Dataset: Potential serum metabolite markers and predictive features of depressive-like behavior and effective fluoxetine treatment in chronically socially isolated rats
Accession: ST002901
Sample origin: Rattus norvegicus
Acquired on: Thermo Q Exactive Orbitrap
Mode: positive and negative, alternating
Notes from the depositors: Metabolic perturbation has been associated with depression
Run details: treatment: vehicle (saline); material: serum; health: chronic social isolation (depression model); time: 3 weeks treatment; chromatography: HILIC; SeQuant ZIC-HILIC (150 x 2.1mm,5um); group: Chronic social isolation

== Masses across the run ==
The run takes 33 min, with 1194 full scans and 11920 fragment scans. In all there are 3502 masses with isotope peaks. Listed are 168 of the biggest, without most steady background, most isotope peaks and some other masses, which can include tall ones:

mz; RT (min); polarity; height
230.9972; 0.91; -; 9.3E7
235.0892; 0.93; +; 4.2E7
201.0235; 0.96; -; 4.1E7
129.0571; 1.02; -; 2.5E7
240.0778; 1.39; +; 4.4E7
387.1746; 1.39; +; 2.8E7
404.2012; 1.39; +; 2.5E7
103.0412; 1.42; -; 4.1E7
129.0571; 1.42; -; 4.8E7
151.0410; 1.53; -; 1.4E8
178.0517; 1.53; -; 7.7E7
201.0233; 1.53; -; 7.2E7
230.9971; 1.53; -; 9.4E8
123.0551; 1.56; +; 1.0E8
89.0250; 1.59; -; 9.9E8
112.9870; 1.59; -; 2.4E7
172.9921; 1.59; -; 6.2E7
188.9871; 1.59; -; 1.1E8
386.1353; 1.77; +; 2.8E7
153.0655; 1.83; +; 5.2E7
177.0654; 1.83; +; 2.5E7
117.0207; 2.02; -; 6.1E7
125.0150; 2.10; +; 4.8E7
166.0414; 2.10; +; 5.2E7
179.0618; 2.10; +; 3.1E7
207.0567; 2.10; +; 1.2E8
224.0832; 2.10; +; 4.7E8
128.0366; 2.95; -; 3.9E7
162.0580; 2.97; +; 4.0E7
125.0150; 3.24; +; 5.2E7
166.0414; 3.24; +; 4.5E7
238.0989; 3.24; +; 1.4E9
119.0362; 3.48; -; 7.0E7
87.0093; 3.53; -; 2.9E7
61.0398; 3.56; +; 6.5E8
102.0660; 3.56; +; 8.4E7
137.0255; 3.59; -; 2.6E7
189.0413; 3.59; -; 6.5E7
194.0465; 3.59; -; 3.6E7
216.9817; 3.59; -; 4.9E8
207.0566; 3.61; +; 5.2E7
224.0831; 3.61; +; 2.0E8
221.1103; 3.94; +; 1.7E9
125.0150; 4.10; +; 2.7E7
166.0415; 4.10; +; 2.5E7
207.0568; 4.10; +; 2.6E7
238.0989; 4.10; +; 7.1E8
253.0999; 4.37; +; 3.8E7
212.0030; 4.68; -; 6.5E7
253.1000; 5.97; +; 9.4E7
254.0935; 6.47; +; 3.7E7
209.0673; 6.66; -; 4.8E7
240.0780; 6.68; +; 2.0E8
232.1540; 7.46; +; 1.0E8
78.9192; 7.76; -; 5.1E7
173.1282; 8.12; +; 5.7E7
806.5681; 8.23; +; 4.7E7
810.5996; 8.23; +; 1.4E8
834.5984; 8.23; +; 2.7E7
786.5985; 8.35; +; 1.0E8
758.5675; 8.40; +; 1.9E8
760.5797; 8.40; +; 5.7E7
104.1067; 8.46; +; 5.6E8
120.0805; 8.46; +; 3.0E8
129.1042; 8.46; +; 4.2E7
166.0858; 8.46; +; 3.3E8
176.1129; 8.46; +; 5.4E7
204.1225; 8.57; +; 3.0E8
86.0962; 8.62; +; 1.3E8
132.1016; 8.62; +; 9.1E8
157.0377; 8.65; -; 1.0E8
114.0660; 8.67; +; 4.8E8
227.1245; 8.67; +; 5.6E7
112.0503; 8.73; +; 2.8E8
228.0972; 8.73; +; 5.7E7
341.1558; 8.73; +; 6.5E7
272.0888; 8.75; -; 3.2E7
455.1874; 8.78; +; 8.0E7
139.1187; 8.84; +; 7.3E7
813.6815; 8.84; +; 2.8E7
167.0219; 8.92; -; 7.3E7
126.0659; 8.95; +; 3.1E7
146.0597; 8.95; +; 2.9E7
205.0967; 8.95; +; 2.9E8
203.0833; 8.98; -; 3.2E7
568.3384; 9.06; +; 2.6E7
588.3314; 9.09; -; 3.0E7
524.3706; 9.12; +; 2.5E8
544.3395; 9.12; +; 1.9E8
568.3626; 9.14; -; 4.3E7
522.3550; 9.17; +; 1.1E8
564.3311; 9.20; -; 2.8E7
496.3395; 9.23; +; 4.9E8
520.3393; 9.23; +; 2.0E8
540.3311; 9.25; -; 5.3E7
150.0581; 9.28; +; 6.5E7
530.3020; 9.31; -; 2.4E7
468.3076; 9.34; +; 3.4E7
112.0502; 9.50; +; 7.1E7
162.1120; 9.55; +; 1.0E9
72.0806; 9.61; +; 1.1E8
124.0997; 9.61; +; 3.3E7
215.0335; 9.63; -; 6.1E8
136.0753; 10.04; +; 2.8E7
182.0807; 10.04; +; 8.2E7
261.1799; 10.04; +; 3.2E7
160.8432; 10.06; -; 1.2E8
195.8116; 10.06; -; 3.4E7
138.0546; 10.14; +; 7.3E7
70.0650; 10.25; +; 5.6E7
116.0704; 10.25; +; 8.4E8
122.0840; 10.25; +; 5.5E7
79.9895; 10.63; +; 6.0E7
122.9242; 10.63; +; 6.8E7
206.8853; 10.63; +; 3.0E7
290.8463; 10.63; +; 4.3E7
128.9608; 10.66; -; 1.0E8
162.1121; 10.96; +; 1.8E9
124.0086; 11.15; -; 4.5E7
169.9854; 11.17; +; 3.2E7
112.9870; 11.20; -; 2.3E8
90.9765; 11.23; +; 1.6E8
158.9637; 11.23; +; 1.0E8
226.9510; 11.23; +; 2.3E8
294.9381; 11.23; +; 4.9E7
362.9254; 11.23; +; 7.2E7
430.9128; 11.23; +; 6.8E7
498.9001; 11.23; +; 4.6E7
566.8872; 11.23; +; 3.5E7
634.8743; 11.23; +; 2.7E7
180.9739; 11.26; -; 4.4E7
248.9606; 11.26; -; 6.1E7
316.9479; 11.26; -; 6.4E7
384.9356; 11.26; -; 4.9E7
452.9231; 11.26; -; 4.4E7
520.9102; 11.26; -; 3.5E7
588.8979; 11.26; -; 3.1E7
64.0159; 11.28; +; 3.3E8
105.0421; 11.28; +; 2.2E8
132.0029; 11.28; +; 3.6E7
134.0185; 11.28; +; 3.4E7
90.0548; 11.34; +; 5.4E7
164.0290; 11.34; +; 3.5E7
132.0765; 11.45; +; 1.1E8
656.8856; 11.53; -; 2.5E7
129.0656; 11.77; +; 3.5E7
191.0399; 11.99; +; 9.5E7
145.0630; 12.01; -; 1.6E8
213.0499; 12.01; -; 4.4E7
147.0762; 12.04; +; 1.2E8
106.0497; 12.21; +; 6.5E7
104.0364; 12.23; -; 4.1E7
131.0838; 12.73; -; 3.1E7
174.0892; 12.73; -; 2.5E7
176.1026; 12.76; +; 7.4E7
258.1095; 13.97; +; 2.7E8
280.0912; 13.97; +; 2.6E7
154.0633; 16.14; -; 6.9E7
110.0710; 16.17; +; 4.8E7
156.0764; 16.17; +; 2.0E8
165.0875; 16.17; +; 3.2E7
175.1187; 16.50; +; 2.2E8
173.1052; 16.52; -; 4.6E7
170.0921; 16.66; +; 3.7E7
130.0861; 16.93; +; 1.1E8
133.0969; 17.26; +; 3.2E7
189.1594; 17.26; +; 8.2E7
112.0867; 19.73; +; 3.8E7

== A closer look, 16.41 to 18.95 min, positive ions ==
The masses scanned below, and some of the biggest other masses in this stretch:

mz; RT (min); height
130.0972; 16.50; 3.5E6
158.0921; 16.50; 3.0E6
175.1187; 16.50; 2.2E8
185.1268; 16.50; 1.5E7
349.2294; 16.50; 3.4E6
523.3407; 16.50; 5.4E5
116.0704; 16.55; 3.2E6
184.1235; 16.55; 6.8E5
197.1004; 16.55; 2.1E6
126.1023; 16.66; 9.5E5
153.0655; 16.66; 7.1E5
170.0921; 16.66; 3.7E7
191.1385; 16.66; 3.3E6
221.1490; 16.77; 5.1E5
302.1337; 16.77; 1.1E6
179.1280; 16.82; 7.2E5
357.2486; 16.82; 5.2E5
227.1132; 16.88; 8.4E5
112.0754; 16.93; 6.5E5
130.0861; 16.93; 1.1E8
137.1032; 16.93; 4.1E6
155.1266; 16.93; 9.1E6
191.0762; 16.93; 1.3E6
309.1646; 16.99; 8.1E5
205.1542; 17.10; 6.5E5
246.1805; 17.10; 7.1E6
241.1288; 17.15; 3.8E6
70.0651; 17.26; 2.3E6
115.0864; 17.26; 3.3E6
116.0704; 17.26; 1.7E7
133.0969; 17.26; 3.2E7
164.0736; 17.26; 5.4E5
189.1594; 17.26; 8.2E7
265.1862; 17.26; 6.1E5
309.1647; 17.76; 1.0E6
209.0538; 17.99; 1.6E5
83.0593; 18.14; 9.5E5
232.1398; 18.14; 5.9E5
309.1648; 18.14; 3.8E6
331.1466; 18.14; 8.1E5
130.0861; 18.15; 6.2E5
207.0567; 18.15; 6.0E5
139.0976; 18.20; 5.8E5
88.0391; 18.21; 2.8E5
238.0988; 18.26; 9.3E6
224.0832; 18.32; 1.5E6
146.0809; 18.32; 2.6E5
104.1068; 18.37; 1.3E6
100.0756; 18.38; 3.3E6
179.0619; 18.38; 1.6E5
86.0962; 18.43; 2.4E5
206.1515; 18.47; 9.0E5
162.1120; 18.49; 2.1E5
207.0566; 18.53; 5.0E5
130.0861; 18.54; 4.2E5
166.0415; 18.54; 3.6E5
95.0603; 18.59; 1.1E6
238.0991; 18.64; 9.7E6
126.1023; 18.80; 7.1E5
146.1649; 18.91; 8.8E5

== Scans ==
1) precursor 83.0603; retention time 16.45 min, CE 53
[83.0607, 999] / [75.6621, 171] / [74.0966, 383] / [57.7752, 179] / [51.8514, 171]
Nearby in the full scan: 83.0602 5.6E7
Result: Ion formula C4H7N2+; adduct and structure open. A better scan would help confirm this.

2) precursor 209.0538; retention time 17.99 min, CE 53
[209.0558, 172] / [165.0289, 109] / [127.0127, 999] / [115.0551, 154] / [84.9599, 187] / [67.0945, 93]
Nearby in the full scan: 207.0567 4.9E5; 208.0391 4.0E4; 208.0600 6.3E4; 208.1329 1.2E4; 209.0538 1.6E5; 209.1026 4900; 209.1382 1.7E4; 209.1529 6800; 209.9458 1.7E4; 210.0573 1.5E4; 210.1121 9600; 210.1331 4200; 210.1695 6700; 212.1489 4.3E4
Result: Ion formula C12H12ClO+; adduct and structure open. The selected precursor is its M+2 isotope peak.

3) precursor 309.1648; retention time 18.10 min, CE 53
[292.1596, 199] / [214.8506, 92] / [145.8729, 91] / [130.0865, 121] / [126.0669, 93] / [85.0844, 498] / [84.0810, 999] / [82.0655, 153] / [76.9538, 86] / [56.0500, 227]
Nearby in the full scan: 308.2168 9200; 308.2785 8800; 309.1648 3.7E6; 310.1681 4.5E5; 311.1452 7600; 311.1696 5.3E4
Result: Tentative composition C12H25N2O7+.
Candidates for C12H24N2O7 [M+H]+, with the chance of each: NCCCCC(N)C(=O)OC1OC(CO)C(O)C(O)C1O: 0.07; fructosyl-lysine, NC(CCCCNCC(=O)C(O)C(O)C(O)CO)C(=O)O: 0.06; NC(CCCCNC1OC(CO)C(O)C(O)C1O)C(=O)O: 0.05; something else: 0.82
Assigned peaks: 56.0500 = C3H6N+; 82.0655 = C5H8N+; 84.0810 = C5H10N+; 130.0865 = C6H12NO2+

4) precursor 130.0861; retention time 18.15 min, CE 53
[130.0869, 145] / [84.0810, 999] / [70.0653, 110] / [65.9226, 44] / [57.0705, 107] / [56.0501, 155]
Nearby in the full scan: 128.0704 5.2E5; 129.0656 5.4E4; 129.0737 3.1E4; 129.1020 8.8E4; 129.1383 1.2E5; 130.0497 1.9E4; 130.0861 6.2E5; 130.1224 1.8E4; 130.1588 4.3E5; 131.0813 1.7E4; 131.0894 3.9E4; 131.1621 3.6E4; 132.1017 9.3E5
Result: C6H12NO2+; most likely C6H11NO2 as [M+H]+. No structure assigned. Class: Carboxylic acids and derivatives.
Assigned peaks: 56.0501 = C3H6N+ (C3H6O2 lost); 57.0705 = C4H9+ (C2H3NO2 lost); 70.0653 = C4H8N+ (C2H4O2 lost); 84.0810 = C5H10N+ (CH2O2 lost); 130.0869 = C6H12NO2+ (precursor)

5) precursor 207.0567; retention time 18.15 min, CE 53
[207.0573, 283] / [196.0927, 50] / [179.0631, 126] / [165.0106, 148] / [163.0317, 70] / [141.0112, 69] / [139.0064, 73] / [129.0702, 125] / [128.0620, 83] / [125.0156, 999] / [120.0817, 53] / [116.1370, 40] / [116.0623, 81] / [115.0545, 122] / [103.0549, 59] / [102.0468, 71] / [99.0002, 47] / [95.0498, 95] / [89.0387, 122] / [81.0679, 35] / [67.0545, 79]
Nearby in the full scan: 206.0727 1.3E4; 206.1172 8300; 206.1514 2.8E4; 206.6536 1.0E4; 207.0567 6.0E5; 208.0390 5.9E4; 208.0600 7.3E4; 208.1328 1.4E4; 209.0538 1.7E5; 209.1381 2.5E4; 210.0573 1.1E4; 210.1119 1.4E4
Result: Ion formula C12H12ClO+; adduct and structure open.
Assigned peaks: 67.0545 = C5H7+; 89.0387 = C7H5+; 95.0498 = C6H7O+; 99.0002 = C5H4Cl+; 103.0549 = C8H7+; 115.0545 = C9H7+ (C3H5ClO lost); 125.0156 = C7H6Cl+ (C5H6O lost); 129.0702 = C10H9+ (C2H3ClO lost); 141.0112 = C7H6ClO+ (C5H6 lost); 163.0317 = C10H8Cl+ (C2H4O lost); 165.0106 = C9H6ClO+ (C3H6 lost); 179.0631 = C11H12Cl+ (CO lost); 207.0573 = C12H12ClO+ (precursor)

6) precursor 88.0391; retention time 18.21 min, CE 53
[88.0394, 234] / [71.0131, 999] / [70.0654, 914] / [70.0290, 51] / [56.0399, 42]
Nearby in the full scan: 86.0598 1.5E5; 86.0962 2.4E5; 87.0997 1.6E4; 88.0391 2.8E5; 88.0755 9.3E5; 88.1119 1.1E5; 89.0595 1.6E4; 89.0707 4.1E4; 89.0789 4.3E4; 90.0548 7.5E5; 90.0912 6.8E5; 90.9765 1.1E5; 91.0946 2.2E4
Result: Ion formula C3H6NO2+; adduct and structure open.
Assigned peaks: 70.0290 = C3H4NO+ (H2O lost); 71.0131 = C3H3O2+ (NH3 lost); 88.0394 = C3H6NO2+ (precursor)

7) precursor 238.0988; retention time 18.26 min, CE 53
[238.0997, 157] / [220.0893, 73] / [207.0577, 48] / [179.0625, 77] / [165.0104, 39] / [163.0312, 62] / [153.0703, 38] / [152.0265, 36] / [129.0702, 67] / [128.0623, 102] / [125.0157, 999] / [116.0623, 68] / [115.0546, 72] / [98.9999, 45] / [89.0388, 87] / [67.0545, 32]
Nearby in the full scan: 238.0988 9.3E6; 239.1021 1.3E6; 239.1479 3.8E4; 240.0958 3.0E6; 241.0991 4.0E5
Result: Level 2: Ketamine | C13H16ClNO | [M+H]+ | C1(NC)(c2ccccc2Cl)CCCCC1=O No standard was run, so an isomer is possible. (Benzenoids > Benzene and substituted derivatives).
Assigned peaks: 67.0545 = C5H7+; 89.0388 = C7H5+; 98.9999 = C5H4Cl+; 115.0546 = C9H7+; 125.0157 = C7H6Cl+ chlorobenzyl; 128.0623 = C10H8+•; 129.0702 = C10H9+; 152.0265 = C8H7ClN+ (C5H10O lost); 163.0312 = C10H8Cl+ (C3H9NO lost); 165.0104 = C9H6ClO+ (C4H11N lost); 238.0997 = C13H17ClNO+ (precursor)

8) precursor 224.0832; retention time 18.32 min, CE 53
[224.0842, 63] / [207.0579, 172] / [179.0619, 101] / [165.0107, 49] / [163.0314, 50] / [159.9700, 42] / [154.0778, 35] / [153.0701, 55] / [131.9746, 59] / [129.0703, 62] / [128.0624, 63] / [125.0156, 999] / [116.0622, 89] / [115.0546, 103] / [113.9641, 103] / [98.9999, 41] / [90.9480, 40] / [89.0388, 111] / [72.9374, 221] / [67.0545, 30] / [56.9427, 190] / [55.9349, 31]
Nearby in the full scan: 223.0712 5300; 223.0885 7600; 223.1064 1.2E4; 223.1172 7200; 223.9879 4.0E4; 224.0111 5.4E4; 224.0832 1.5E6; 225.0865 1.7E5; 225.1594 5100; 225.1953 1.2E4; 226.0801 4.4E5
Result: Ion formula C12H15ClNO+; adduct and structure open. Class: Benzene and substituted derivatives.
Assigned peaks: 89.0388 = C7H5+; 98.9999 = C5H4Cl+; 115.0546 = C9H7+; 125.0156 = C7H6Cl+ (C5H9NO lost); 129.0703 = C10H9+ (C2H6ClNO lost); 163.0314 = C10H8Cl+ (C2H7NO lost); 165.0107 = C9H6ClO+ (C3H9N lost); 179.0619 = C11H12Cl+ (CH3NO lost); 207.0579 = C12H12ClO+ (NH3 lost); 224.0842 = C12H15ClNO+ (precursor)

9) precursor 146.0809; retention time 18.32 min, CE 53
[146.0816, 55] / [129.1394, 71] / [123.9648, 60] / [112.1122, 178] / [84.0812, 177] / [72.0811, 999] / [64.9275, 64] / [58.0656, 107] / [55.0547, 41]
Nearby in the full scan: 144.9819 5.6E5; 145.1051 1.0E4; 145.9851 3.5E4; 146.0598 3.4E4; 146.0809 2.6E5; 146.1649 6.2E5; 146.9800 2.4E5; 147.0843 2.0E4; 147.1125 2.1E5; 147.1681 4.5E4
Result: C6H12NO3+; most likely C6H11NO3 as [M+H]+. No structure assigned. Class: Carboxylic acids and derivatives.
Assigned peaks: 55.0547 = C4H7+ (C2H5NO3 lost); 58.0656 = C3H8N+ (C3H4O3 lost); 72.0811 = C4H10N+ (C2H2O3 lost); 84.0812 = C5H10N+ (CH2O3 lost); 146.0816 = C6H12NO3+ (precursor)

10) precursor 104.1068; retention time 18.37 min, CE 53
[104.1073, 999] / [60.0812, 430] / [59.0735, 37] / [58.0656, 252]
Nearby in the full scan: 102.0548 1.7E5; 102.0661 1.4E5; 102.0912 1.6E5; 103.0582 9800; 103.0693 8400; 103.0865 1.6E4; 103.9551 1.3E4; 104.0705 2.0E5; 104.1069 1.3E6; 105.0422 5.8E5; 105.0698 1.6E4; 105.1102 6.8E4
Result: Choline, C[N+](C)(C)CCO; C5H14NO, [M]+. No standard was run. Class: Organonitrogen compounds.
Candidates for C5H14NO [M]+, with the chance of each: Choline, C[N+](C)(C)CCO: 0.92; something else: 0.08
Assigned peaks: 58.0656 = C3H8N+ dimethyliminium; 60.0812 = C3H10N+ protonated trimethylamine; 104.1073 = C5H14NO+ (precursor)

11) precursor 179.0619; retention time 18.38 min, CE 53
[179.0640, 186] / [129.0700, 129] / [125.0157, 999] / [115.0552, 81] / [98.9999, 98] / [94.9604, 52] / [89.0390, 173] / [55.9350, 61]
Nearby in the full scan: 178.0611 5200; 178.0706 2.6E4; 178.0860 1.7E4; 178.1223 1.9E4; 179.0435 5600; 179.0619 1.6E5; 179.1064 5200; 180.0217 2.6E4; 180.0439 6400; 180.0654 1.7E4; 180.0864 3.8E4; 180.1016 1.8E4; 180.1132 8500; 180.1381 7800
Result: Ion formula C11H12Cl+; adduct and structure open. Class: Benzene and substituted derivatives.
Assigned peaks: 89.0390 = C7H5+ (C4H7Cl lost); 98.9999 = C5H4Cl+ (C6H8 lost); 115.0552 = C9H7+ (C2H5Cl lost); 125.0157 = C7H6Cl+ (C4H6 lost); 129.0700 = C10H9+ (CH3Cl lost); 179.0640 = C11H12Cl+ (precursor)

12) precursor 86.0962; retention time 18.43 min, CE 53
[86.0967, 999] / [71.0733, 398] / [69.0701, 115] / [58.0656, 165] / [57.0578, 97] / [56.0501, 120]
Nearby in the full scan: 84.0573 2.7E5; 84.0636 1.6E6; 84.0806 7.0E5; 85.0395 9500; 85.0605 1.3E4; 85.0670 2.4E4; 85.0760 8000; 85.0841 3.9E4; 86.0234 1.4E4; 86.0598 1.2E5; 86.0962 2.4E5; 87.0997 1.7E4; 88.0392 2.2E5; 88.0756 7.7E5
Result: Ion formula C5H12N+; adduct and structure open. Class: Organonitrogen compounds.
Assigned peaks: 56.0501 = C3H6N+ (C2H6 lost); 58.0656 = C3H8N+ (C2H4 lost); 69.0701 = C5H9+ (NH3 lost); 86.0967 = C5H12N+ (precursor)

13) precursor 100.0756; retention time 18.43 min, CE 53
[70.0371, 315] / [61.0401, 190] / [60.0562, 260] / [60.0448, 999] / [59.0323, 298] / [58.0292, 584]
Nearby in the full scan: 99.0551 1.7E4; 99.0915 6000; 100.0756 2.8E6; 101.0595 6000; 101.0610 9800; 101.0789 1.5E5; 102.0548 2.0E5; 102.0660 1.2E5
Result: Ion formula C5H10NO+; adduct and structure open.
Assigned peaks: 58.0292 = C2H4NO+ (C3H6 lost); 60.0448 = C2H6NO+ (C3H4 lost)

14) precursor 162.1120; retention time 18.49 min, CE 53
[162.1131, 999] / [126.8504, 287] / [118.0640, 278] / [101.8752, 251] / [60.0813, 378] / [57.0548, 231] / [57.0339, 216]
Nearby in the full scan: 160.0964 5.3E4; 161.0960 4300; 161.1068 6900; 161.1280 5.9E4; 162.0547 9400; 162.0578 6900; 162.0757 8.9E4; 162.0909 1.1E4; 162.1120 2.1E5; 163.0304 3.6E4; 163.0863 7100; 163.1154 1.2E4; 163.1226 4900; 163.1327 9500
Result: Ion formula C7H16NO3+; adduct and structure open.

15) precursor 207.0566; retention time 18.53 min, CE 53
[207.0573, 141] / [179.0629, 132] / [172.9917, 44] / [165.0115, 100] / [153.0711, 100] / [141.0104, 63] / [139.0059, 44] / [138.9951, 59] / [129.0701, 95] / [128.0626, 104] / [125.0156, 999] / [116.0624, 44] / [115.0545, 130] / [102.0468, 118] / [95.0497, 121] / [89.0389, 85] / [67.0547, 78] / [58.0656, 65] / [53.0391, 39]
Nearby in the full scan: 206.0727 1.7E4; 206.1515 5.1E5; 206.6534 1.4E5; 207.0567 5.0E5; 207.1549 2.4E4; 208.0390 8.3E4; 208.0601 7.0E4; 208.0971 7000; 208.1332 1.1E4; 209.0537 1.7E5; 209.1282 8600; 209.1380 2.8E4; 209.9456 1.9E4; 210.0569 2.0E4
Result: Ion formula C12H12ClO+; adduct and structure open.
Candidates for C12H13ClO2 [M+H-H2O]+, with the chance of each: 2-(2-chlorophenyl)-2-hydroxycyclohexan-1-one, O=C1CCCCC1(O)c1ccccc1Cl: 0.15; something else: 0.85
Assigned peaks: 67.0547 = C5H7+; 89.0389 = C7H5+; 95.0497 = C6H7O+; 102.0468 = C8H6+•; 115.0545 = C9H7+ (C3H5ClO lost); 125.0156 = C7H6Cl+ (C5H6O lost); 128.0626 = C10H8+•; 129.0701 = C10H9+ (C2H3ClO lost); 138.9951 = C7H4ClO+ (C5H8 lost); 141.0104 = C7H6ClO+ (C5H6 lost); 153.0711 = C12H9+; 165.0115 = C9H6ClO+ (C3H6 lost); 179.0629 = C11H12Cl+ (CO lost); 207.0573 = C12H12ClO+ (precursor)

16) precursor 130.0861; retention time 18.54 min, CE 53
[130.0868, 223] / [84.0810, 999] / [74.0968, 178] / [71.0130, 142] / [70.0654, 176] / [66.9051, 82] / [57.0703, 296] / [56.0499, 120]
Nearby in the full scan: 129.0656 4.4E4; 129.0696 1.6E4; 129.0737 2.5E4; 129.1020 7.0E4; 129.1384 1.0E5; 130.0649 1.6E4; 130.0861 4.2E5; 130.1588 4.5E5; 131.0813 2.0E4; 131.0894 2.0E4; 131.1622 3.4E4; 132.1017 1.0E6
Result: C6H12NO2+; most likely C6H11NO2 as [M+H]+. No structure assigned. Class: Carboxylic acids and derivatives.
Candidates for C6H11NO2 [M+H]+, with the chance of each: Pipecolic acid, O=C(O)C1CCCCN1: 0.17; 2-iminohexanoic acid, CCCCC(=N)C(=O)O: 0.04; something else: 0.79
Assigned peaks: 56.0499 = C3H6N+ (C3H6O2 lost); 57.0703 = C4H9+ (C2H3NO2 lost); 70.0654 = C4H8N+ (C2H4O2 lost); 71.0130 = C3H3O2+ (C3H9N lost); 74.0968 = C4H12N+ (C2O2 lost); 84.0810 = C5H10N+ (CH2O2 lost); 130.0868 = C6H12NO2+ (precursor)

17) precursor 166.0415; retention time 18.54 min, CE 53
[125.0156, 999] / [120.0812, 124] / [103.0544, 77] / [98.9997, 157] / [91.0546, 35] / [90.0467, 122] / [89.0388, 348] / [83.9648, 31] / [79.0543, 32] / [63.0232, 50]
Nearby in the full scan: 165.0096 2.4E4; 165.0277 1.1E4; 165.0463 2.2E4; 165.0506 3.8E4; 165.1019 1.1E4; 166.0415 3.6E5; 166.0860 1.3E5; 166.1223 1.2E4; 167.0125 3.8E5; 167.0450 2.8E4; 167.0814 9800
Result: Ion formula C9H9ClN+; adduct and structure open. Class: Benzene and substituted derivatives.
Assigned peaks: 63.0232 = C5H3+; 89.0388 = C7H5+ (C2H4ClN lost); 90.0467 = C7H6+•; 98.9997 = C5H4Cl+ (C4H5N lost); 103.0544 = C8H7+ (CH2ClN lost); 125.0156 = C7H6Cl+ (C2H3N lost)

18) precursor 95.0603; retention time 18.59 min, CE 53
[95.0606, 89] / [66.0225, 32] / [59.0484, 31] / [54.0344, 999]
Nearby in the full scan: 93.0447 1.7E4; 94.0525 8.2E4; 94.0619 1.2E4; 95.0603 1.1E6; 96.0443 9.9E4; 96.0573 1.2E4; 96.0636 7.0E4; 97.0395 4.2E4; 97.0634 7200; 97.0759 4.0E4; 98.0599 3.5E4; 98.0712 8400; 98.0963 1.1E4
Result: Ion formula C5H7N2+; adduct and structure open.
Assigned peaks: 54.0344 = C3H4N+ (C2H3N lost); 95.0606 = C5H7N2+ (precursor)

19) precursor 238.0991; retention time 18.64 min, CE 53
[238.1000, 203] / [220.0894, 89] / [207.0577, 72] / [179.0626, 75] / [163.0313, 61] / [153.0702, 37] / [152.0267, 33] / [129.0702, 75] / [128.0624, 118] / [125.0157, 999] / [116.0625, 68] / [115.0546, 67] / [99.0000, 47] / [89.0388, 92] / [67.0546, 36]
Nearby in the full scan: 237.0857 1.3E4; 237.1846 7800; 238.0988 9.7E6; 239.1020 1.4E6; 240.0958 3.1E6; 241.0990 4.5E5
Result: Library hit: Ketamine; C13H16ClNO; [M+H]+; CNC1(c2ccccc2Cl)CCCCC1=O. Isomers are not excluded. (Benzene and substituted derivatives).
Assigned peaks: 67.0546 = C5H7+; 89.0388 = C7H5+; 99.0000 = C5H4Cl+; 115.0546 = C9H7+; 125.0157 = C7H6Cl+ chlorobenzyl; 128.0624 = C10H8+•; 129.0702 = C10H9+; 152.0267 = C8H7ClN+ (C5H10O lost); 163.0313 = C10H8Cl+ (C3H9NO lost); 238.1000 = C13H17ClNO+ (precursor)

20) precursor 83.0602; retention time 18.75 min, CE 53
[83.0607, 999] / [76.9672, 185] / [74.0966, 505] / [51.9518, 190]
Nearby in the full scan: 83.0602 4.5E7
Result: Tentative composition C4H7N2+.

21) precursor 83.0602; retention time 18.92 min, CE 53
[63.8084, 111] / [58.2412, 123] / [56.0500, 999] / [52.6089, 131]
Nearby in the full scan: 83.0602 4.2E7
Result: C4H7N2+; most likely C4H6N2 as [M+H]+. No structure assigned. A better scan would help confirm this.
Candidates for C4H6N2 [M+H]+, with the chance of each: Fomepizole, Cc1cn[nH]c1: 0.34; 4-methylimidazole, Cc1cnc[nH]1: 0.06; something else: 0.60
Assigned peaks: 56.0500 = C3H6N+ (HCN lost)

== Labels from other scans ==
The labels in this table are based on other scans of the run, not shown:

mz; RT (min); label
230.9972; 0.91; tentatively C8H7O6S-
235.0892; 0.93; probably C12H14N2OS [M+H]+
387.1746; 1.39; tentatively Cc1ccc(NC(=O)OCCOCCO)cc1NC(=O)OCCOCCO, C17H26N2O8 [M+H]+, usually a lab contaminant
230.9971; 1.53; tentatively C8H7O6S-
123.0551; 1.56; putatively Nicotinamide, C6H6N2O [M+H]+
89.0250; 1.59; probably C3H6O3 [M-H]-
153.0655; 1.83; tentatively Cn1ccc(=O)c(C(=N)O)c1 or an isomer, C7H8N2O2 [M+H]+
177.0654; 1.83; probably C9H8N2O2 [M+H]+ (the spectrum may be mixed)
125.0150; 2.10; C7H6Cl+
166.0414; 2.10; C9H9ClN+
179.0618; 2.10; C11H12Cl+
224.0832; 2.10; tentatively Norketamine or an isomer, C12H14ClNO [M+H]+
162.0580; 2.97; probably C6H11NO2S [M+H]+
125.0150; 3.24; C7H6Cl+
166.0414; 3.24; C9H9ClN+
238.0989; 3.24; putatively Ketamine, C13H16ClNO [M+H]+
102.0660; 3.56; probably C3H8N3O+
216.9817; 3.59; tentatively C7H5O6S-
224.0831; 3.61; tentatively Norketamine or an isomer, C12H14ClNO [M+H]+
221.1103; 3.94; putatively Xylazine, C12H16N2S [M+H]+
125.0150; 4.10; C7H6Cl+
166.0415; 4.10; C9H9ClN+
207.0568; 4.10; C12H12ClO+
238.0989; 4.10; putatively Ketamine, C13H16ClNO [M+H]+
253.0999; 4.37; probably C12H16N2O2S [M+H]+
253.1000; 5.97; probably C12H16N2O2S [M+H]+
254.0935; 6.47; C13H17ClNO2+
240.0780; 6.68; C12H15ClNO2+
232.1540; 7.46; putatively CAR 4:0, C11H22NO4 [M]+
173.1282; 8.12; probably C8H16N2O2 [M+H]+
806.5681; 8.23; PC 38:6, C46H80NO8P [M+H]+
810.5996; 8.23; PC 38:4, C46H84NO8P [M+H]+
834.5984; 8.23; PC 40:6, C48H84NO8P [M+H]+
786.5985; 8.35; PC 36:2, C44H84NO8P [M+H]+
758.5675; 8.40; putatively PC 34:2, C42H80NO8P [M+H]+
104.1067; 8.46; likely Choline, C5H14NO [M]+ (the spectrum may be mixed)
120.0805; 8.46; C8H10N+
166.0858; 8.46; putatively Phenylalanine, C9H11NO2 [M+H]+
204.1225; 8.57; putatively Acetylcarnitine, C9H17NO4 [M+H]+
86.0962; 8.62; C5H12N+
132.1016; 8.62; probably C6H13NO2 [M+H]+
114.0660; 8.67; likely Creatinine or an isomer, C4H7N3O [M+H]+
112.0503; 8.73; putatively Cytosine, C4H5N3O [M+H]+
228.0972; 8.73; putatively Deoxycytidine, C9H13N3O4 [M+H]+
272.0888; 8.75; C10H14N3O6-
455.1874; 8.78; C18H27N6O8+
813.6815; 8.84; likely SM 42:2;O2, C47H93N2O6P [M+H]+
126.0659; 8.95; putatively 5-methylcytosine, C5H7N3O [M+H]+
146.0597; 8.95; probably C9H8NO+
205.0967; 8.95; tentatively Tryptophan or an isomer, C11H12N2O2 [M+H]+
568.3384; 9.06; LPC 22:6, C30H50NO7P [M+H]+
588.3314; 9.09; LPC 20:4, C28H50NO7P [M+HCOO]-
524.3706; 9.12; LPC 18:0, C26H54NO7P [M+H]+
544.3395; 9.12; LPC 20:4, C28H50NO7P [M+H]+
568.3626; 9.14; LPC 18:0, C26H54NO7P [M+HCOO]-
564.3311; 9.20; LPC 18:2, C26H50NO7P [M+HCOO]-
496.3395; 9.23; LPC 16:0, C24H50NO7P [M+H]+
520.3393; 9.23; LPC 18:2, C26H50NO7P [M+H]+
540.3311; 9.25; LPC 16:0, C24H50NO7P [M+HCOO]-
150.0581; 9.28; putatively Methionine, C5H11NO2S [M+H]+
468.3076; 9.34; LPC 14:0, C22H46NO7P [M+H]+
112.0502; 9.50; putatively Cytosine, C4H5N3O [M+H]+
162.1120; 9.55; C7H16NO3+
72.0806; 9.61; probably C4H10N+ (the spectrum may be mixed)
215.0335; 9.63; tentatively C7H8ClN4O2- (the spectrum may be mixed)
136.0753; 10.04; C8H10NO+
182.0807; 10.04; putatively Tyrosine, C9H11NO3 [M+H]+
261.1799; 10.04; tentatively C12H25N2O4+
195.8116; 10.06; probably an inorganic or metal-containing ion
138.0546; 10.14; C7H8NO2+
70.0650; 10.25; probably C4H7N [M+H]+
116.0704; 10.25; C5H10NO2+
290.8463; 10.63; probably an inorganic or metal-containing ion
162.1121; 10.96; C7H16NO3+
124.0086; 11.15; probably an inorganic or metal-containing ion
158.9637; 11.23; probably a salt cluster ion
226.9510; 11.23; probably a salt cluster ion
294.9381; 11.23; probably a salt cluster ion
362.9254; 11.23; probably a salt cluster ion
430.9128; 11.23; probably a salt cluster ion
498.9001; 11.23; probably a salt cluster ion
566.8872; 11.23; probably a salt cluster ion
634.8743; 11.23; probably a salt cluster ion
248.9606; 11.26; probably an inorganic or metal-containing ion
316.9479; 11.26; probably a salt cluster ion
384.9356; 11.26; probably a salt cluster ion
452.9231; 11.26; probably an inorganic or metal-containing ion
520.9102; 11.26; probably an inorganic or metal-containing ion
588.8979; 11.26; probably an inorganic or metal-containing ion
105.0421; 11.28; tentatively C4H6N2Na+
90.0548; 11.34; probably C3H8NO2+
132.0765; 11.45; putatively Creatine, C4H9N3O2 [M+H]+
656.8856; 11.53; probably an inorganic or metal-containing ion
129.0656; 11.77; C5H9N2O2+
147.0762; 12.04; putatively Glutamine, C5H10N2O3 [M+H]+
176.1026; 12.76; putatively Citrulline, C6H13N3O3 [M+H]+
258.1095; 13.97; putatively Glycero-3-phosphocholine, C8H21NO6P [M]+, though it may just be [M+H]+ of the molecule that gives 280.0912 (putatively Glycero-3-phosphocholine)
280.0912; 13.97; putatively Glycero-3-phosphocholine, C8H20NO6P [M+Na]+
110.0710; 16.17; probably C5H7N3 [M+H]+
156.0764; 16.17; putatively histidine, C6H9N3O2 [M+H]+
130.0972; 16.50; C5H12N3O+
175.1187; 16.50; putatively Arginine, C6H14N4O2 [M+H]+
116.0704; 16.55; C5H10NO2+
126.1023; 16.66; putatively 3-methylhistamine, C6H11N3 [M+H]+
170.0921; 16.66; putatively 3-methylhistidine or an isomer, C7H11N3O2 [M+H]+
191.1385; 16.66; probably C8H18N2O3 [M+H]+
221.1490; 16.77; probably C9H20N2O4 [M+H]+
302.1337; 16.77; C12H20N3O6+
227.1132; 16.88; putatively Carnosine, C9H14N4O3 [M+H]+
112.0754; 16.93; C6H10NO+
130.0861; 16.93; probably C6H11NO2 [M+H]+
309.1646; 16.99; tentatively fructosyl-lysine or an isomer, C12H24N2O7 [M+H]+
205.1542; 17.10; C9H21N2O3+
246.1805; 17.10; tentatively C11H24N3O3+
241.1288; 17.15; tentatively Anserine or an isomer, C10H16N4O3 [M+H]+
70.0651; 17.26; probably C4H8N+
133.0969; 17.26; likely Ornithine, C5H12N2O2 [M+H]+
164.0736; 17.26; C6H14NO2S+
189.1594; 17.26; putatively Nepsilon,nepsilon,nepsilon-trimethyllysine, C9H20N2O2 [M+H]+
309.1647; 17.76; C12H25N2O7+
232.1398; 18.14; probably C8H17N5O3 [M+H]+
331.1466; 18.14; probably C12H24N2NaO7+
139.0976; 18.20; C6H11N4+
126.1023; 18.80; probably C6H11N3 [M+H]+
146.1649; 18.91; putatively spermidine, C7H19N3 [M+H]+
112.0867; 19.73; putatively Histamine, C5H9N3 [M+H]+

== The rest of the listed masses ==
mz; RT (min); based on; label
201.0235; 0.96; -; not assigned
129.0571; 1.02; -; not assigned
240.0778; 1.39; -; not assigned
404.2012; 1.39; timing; probably [M+NH4]+ of the molecule that gives 387.1746 (tentatively Cc1ccc(NC(=O)OCCOCCO)cc1NC(=O)OCCOCCO), usually a lab contaminant
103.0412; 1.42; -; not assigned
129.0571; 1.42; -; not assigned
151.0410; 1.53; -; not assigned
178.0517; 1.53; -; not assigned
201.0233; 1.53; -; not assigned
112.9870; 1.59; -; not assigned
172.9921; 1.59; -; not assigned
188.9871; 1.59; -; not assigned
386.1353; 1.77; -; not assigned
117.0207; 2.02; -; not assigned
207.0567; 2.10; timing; probably [M+H-NH3]+ of the molecule that gives 224.0832 (tentatively Norketamine or an isomer)
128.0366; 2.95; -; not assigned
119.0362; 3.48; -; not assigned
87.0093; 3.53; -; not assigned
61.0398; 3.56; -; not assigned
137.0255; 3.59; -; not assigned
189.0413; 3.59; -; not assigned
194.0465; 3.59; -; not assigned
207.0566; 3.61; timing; probably [M+H-NH3]+ of the molecule that gives 224.0831 (tentatively Norketamine or an isomer)
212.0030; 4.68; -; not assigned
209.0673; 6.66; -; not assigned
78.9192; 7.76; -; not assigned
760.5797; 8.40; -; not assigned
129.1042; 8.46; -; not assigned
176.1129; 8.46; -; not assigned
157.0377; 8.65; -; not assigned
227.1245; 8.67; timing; probably [2M+H]+ of the molecule that gives 114.0660 (likely Creatinine or an isomer)
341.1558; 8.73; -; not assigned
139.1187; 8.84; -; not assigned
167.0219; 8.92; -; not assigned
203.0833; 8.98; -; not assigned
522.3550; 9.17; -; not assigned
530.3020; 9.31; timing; probably [M+Cl]- of the molecule that gives 540.3311 (LPC 16:0)
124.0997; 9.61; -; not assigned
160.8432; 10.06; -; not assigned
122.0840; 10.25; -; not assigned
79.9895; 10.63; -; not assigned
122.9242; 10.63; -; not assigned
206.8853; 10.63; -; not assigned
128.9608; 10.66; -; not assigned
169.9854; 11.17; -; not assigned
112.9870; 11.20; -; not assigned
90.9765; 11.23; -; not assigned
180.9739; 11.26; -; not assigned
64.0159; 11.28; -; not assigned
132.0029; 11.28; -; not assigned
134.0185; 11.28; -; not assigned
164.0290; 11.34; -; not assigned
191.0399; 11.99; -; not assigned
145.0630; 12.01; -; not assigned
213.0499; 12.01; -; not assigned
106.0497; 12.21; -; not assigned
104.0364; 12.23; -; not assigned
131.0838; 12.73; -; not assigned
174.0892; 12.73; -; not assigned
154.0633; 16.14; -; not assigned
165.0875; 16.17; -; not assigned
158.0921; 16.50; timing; probably [M+H-NH3]+ of the molecule that gives 175.1187 (putatively Arginine)
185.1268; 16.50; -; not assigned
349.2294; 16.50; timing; probably [2M+H]+ of the molecule that gives 175.1187 (putatively Arginine)
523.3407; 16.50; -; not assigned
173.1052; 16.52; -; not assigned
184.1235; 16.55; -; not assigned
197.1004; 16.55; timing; probably [M+Na]+ of the molecule that gives 175.1187 (putatively Arginine)
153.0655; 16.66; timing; probably [M+H-NH3]+ of the molecule that gives 170.0921 (putatively 3-methylhistidine or an isomer)
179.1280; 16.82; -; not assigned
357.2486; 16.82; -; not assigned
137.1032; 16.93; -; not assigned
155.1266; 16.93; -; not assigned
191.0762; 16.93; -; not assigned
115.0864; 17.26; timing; probably [M+H-H2O]+ of the molecule that gives 133.0969 (likely Ornithine)
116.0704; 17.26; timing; probably [M+H-NH3]+ of the molecule that gives 133.0969 (likely Ornithine)
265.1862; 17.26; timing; probably [2M+H]+ of the molecule that gives 133.0969 (likely Ornithine)
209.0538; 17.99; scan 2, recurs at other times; perhaps an isotope peak of C12H12ClO+ (perhaps background, or a peak's tail)
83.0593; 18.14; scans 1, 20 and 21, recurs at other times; probably C4H6N2 [M+H]+ (perhaps background, or a peak's tail)
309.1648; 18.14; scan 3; tentatively C12H25N2O7+
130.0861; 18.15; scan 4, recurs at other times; probably C6H11NO2 [M+H]+ (perhaps background, or a peak's tail)
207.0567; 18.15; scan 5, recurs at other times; C12H12ClO+ (perhaps background, or a peak's tail)
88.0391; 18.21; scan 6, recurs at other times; C3H6NO2+ (perhaps background, or a peak's tail)
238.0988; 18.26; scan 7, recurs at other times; putatively Ketamine, C13H16ClNO [M+H]+ (perhaps background, or a peak's tail)
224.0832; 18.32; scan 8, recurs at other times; C12H15ClNO+ (perhaps background, or a peak's tail)
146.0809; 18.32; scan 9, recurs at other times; probably C6H11NO3 [M+H]+ (perhaps background, or a peak's tail)
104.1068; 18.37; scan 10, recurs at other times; Choline, C5H14NO [M]+ (perhaps background, or a peak's tail)
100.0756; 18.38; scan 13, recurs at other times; C5H10NO+ (perhaps background, or a peak's tail)
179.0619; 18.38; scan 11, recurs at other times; C11H12Cl+ (perhaps background, or a peak's tail)
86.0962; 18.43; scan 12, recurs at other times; C5H12N+ (perhaps background, or a peak's tail)
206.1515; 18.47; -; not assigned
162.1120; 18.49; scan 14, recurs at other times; probably C7H16NO3+ (perhaps background, or a peak's tail)
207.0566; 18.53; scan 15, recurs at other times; C12H12ClO+ (perhaps background, or a peak's tail)
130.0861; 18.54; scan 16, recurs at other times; probably C6H11NO2 [M+H]+ (perhaps background, or a peak's tail)
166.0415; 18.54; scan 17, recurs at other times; C9H9ClN+ (perhaps background, or a peak's tail)
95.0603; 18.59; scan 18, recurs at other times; C5H7N2+ (perhaps background, or a peak's tail)
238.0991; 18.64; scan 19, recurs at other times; putatively Ketamine, C13H16ClNO [M+H]+ (perhaps background, or a peak's tail)

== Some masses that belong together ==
- At 1.39 min, 2 masses probably come from one molecule, tentatively Cc1ccc(NC(=O)OCCOCCO)cc1NC(=O)OCCOCCO (C17H26N2O8), usually a lab contaminant: 387.1746 [M+H]+ and 404.2012 [M+NH4]+.
- At 2.10 min, 2 masses probably come from one molecule, tentatively Norketamine or an isomer (C12H14ClNO): 224.0832 [M+H]+ and 207.0567 [M+H-NH3]+.
- At 3.61 min, 2 masses probably come from one molecule, tentatively Norketamine or an isomer (C12H14ClNO): 224.0831 [M+H]+ and 207.0566 [M+H-NH3]+.
- At 8.67 min, 2 masses probably come from one molecule, likely Creatinine or an isomer (C4H7N3O): 114.0660 [M+H]+ and 227.1245 [2M+H]+.
- At 9.25 min, 2 masses probably come from one molecule, LPC 16:0 (C24H50NO7P): 540.3311 [M+HCOO]- and 530.3020 [M+Cl]-.
- At 16.50 min, 4 masses probably come from one molecule, putatively Arginine (C6H14N4O2): 175.1187 [M+H]+, 197.1004 [M+Na]+, 349.2294 [2M+H]+ and 158.0921 [M+H-NH3]+.
- At 16.66 min, 2 masses probably come from one molecule, putatively 3-methylhistidine or an isomer (C7H11N3O2): 170.0921 [M+H]+ and 153.0655 [M+H-NH3]+.
- At 17.26 min, 4 masses probably come from one molecule, likely Ornithine (C5H12N2O2): 133.0969 [M+H]+, 115.0864 [M+H-H2O]+, 265.1862 [2M+H]+ and 116.0704 [M+H-NH3]+.